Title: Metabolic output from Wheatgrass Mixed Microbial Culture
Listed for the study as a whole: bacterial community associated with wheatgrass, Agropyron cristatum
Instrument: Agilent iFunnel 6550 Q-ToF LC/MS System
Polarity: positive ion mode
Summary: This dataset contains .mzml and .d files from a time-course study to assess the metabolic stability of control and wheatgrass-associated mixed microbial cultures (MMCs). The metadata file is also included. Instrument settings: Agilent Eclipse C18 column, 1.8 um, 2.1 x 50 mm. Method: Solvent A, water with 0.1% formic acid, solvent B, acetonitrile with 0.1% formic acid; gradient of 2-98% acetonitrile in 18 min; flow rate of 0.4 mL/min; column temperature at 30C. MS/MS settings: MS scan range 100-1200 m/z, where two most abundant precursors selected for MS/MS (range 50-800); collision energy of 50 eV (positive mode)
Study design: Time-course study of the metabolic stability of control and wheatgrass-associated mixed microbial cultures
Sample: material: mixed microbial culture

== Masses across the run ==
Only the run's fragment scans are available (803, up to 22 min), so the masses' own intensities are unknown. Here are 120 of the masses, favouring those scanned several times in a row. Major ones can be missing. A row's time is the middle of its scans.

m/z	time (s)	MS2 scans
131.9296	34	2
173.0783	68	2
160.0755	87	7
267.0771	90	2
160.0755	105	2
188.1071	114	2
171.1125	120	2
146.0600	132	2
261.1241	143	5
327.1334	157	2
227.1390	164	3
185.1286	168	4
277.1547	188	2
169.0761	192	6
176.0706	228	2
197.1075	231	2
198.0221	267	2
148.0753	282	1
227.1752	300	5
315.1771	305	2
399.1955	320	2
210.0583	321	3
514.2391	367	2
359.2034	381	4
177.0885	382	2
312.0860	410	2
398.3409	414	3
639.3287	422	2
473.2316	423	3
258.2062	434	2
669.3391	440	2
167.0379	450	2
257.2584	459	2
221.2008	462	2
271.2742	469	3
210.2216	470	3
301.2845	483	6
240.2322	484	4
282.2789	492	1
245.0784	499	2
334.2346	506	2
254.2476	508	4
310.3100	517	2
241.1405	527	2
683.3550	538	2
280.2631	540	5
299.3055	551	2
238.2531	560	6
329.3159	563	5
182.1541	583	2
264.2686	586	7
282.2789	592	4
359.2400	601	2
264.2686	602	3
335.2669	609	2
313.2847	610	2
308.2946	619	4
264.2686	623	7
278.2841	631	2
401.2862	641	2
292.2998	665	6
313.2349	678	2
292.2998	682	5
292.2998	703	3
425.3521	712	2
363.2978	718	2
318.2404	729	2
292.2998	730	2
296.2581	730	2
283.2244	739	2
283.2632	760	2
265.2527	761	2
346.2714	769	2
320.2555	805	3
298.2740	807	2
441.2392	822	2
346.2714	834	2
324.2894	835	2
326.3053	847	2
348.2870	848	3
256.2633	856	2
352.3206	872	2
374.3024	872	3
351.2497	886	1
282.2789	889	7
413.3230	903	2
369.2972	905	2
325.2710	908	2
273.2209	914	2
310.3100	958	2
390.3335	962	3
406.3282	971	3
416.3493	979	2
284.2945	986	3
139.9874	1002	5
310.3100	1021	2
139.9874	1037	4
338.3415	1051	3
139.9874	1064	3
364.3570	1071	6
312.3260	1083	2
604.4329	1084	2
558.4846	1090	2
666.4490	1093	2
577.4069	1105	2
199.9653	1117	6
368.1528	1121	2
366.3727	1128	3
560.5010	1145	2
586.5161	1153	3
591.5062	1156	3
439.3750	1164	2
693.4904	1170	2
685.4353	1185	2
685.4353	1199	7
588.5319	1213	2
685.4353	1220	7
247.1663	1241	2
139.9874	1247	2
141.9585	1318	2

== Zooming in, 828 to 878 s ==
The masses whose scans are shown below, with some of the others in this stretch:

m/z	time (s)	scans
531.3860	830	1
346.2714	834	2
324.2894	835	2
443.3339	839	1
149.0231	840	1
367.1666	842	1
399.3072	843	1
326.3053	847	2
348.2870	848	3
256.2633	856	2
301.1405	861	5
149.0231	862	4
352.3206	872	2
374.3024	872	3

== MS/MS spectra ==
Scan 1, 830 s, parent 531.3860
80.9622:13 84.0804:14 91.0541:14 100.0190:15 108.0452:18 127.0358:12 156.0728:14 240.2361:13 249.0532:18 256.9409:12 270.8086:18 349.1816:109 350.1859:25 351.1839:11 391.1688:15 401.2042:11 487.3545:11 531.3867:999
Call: Low-mass fragments fit 91.0541 C7H7+, 84.0804 C5H10N+.

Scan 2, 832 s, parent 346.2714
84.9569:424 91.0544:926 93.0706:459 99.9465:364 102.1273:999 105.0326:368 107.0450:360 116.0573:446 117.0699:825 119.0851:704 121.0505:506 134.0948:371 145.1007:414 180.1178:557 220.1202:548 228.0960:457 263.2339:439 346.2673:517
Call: Low-mass fragments fit 145.1007 C11H13+, 119.0851 C9H11+, 117.0699 C9H9+, 102.1273 C6H16N+, 91.0544 C7H7+.

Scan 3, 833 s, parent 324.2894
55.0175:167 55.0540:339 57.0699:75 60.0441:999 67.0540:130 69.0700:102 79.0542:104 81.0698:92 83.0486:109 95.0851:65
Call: The ion is C20H38NO2+. Confidence 1.00.
Assigned peaks: 55.0175 = C3H3O+ | 55.0540 = C4H7+ | 57.0699 = C4H9+ | 60.0441 = C2H6NO+ | 67.0540 = C5H7+ | 69.0700 = C5H9+ | 79.0542 = C6H7+ | 81.0698 = C6H9+ | 83.0486 = C5H7O+ | 95.0851 = C7H11+

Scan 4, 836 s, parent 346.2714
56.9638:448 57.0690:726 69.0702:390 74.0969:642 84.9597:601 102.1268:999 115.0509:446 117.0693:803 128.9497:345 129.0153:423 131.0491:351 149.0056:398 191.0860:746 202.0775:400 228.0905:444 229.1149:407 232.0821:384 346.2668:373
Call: The ion is C20H37NNaO2+. Another ion of the same compound would help confirm this. Much of the strong signal is not assigned to this ion.

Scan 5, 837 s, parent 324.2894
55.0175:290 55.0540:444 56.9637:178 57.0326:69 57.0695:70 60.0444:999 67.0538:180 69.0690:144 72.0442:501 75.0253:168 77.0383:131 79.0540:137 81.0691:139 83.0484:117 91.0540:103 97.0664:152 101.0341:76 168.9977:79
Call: Ion C20H38NO2+, likely [M+H]+ of C20H37NO2; structure open. Confidence 0.80.
Assigned peaks: 55.0175 = C3H3O+ | 55.0540 = C4H7+ | 57.0326 = C3H5O+ | 57.0695 = C4H9+ | 60.0444 = C2H6NO+ | 67.0538 = C5H7+ | 69.0690 = C5H9+ | 72.0442 = C3H6NO+ | 77.0383 = C6H5+ | 79.0540 = C6H7+ | 81.0691 = C6H9+ | 83.0484 = C5H7O+ | 91.0540 = C7H7+

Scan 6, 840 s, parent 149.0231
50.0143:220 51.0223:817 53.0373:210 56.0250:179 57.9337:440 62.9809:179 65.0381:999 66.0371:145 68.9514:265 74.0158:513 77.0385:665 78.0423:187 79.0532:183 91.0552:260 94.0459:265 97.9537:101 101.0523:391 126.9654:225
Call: The ion is C8H5O3+. Confidence 0.99.
Assigned peaks: 50.0143 = C4H2+• | 51.0223 = C4H3+ (loss of C4H2O3) | 65.0381 = C5H5+ (loss of C3O3) | 77.0385 = C6H5+ (loss of C2O3)

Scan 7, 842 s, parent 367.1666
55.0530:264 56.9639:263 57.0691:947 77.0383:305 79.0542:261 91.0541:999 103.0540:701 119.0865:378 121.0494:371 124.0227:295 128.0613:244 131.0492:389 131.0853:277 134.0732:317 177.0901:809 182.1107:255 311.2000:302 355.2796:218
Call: Low-mass fragments fit 131.0853 C10H11+, 121.0494 C4H9O4+, 103.0540 C8H7+, 91.0541 C7H7+, 79.0542 C6H7+, 77.0383 C6H5+, 57.0691 C4H9+.

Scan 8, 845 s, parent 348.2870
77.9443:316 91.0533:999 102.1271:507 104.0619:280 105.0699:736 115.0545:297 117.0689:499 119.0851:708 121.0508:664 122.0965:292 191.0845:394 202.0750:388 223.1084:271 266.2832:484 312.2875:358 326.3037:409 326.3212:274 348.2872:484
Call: The ion is C20H39NNaO2+. Another ion of the same compound would help confirm this.

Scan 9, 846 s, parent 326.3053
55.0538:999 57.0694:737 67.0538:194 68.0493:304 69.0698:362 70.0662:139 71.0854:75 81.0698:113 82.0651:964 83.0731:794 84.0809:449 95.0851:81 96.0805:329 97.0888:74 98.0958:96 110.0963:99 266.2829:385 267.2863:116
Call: The ion is C20H40NO2+. Confidence 1.00.
Assigned peaks: 55.0538 = C4H7+ | 57.0694 = C4H9+ | 67.0538 = C5H7+ | 68.0493 = C4H6N+ | 69.0698 = C5H9+ | 71.0854 = C5H11+ | 81.0698 = C6H9+ | 82.0651 = C5H8N+ | 84.0809 = C5H10N+ | 95.0851 = C7H11+ | 96.0805 = C6H10N+ | 98.0958 = C6H12N+ | 110.0963 = C7H12N+ | 266.2829 = C18H36N+ (loss of C2H4O2)

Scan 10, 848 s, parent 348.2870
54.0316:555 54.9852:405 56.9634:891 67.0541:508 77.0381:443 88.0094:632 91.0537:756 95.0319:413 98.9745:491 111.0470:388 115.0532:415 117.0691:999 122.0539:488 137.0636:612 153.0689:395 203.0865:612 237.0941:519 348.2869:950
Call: The ion is C20H39NNaO2+. Another ion of the same compound would help confirm this. Much of the strong signal is not assigned to this ion.

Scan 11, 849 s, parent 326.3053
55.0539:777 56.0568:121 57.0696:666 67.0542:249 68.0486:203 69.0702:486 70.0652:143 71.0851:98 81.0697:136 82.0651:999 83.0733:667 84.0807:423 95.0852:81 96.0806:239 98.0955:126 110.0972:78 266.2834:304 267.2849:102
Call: The ion is C20H40NO2+. Confidence 1.00.
Assigned peaks: 55.0539 = C4H7+ | 57.0696 = C4H9+ | 67.0542 = C5H7+ | 68.0486 = C4H6N+ | 69.0702 = C5H9+ | 70.0652 = C4H8N+ | 71.0851 = C5H11+ | 81.0697 = C6H9+ | 82.0651 = C5H8N+ | 84.0807 = C5H10N+ | 95.0852 = C7H11+ | 96.0806 = C6H10N+ | 98.0955 = C6H12N+ | 110.0972 = C7H12N+ | 266.2834 = C18H36N+ (loss of C2H4O2)

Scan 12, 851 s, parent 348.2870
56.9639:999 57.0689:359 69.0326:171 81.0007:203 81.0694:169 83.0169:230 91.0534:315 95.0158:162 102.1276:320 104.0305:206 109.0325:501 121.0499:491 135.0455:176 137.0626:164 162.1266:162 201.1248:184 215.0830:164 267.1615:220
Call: The ion is C20H39NNaO2+. Another ion of the same compound would help confirm this. Much of the strong signal is not assigned to this ion.

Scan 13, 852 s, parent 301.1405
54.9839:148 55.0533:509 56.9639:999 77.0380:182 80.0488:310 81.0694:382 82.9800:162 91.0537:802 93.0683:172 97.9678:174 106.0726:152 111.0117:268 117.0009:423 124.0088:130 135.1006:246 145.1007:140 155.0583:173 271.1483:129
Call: Best ion formula, uncertain: C16H22NaO4+. Much of the strong signal is not assigned to this ion.

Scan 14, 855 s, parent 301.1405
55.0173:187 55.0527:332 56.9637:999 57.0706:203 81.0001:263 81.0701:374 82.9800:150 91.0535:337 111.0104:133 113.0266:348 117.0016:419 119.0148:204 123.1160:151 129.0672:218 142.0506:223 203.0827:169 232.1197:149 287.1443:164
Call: Best ion formula, uncertain: C16H22NaO4+. Much of the strong signal is not assigned to this ion.

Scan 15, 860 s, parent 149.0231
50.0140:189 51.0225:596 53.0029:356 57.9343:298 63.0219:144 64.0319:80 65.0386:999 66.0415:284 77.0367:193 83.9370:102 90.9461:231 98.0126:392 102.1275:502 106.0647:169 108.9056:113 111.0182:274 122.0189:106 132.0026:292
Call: The ion is C8H5O3+. Much of the strong signal is not assigned to this ion.

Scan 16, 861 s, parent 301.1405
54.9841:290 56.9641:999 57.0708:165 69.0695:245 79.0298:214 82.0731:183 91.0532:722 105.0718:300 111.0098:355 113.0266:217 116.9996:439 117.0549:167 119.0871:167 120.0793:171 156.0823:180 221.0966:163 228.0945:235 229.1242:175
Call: Low-mass fragments fit 117.0549 C5H9O3+, 69.0695 C5H9+.

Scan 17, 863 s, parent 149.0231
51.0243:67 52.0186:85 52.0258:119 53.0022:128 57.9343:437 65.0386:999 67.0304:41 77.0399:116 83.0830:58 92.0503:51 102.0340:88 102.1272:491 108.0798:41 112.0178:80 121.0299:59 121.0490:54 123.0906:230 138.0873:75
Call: The ion is C8H5O3+. Much of the strong signal is not assigned to this ion.

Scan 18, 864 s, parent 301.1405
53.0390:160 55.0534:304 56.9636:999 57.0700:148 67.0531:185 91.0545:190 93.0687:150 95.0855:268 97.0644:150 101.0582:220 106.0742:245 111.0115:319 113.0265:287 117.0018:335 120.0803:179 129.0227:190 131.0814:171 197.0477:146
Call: Low-mass fragments fit 131.0814 C5H11N2O2+, 120.0803 C8H10N+, 95.0855 C7H11+, 91.0545 C7H7+, 57.0700 C4H9+, 55.0534 C4H7+, 53.0390 C4H5+.

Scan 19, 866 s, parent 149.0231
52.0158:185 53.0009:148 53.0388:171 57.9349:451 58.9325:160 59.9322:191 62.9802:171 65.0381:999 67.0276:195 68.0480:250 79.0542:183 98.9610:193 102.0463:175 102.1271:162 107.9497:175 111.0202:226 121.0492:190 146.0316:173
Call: Best ion formula, uncertain: C8H5O3+. Much of the strong signal is not assigned to this ion.

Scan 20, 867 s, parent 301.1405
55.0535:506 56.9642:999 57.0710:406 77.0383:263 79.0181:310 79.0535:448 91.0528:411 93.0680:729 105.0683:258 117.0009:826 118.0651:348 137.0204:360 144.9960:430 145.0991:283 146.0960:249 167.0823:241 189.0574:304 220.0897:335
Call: Best ion formula, uncertain: C16H22NaO4+.

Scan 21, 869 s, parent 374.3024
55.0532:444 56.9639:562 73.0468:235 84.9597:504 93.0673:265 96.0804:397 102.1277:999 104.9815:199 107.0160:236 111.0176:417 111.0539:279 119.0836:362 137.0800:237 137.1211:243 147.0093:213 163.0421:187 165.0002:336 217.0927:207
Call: The ion is C22H41NNaO2+. Another ion of the same compound would help confirm this. Much of the strong signal is not assigned to this ion.

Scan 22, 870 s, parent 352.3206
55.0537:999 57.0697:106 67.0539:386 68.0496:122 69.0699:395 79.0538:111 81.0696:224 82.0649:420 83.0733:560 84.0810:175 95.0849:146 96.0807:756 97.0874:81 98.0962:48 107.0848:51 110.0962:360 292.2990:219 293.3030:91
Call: Ion C22H42NO2+, likely [M+H]+ of C22H41NO2; structure open. Confidence 0.96.
Assigned peaks: 55.0537 = C4H7+ | 57.0697 = C4H9+ | 67.0539 = C5H7+ | 68.0496 = C4H6N+ | 69.0699 = C5H9+ | 79.0538 = C6H7+ | 81.0696 = C6H9+ | 82.0649 = C5H8N+ | 84.0810 = C5H10N+ | 95.0849 = C7H11+ | 96.0807 = C6H10N+ | 98.0962 = C6H12N+ | 107.0848 = C8H11+ | 110.0962 = C7H12N+ | 292.2990 = C20H38N+ (loss of C2H4O2)

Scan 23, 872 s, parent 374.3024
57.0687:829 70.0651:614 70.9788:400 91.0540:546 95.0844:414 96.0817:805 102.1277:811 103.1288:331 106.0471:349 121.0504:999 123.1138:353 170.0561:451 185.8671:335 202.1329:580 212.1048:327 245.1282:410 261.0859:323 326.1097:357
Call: Comes out with scan 22, and the two masses fit one molecule, C22H41NO2, as [M+H]+ there and [M+Na]+ here. That would make the ion C22H41NNaO2+.

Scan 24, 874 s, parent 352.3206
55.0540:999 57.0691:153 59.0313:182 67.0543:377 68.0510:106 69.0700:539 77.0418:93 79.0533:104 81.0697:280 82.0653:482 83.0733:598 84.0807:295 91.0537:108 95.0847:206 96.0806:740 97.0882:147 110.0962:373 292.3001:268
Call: Ion C22H42NO2+, likely [M+H]+ of C22H41NO2; structure open. Confidence 0.95.
Assigned peaks: 55.0540 = C4H7+ | 57.0691 = C4H9+ | 67.0543 = C5H7+ | 69.0700 = C5H9+ | 79.0533 = C6H7+ | 81.0697 = C6H9+ | 82.0653 = C5H8N+ | 84.0807 = C5H10N+ | 91.0537 = C7H7+ | 95.0847 = C7H11+ | 96.0806 = C6H10N+ | 110.0962 = C7H12N+ | 292.3001 = C20H38N+ (loss of C2H4O2)

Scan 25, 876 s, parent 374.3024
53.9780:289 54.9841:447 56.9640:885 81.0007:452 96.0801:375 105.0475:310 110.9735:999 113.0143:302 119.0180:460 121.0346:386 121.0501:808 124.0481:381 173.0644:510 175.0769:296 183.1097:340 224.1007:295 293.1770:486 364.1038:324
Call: Comes out with scan 22, and the two masses fit one molecule, C22H41NO2, as [M+H]+ there and [M+Na]+ here. The ion is then C22H41NNaO2+.

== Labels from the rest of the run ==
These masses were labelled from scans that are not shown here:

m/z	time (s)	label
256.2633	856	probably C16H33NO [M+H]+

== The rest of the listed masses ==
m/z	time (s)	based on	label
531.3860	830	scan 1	unassigned
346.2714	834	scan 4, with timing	probably [M+Na]+ of the molecule that gives 324.2894 (C20H37NO2)
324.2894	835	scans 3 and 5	probably C20H37NO2 [M+H]+
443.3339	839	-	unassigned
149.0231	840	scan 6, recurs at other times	C8H5O3+ (perhaps background, or a peak's tail)
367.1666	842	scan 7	unassigned
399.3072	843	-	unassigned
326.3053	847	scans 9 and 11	C20H40NO2+
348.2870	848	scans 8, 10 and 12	probably C20H39NNaO2+
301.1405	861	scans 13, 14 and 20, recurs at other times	tentatively C16H22NaO4+ (the spectrum may be mixed) (perhaps background, or a peak's tail)
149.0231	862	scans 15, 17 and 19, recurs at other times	probably C8H5O3+ (the spectrum may be mixed) (perhaps background, or a peak's tail)
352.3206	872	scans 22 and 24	probably C22H41NO2 [M+H]+
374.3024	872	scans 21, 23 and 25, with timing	probably [M+Na]+ of the molecule that gives 352.3206 (C22H41NO2)

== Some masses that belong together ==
- At 835 s, 2 masses probably come from one molecule, C20H37NO2: 324.2894 [M+H]+ and 346.2714 [M+Na]+.
- At 872 s, 2 masses probably come from one molecule, C22H41NO2: 352.3206 [M+H]+ and 374.3024 [M+Na]+.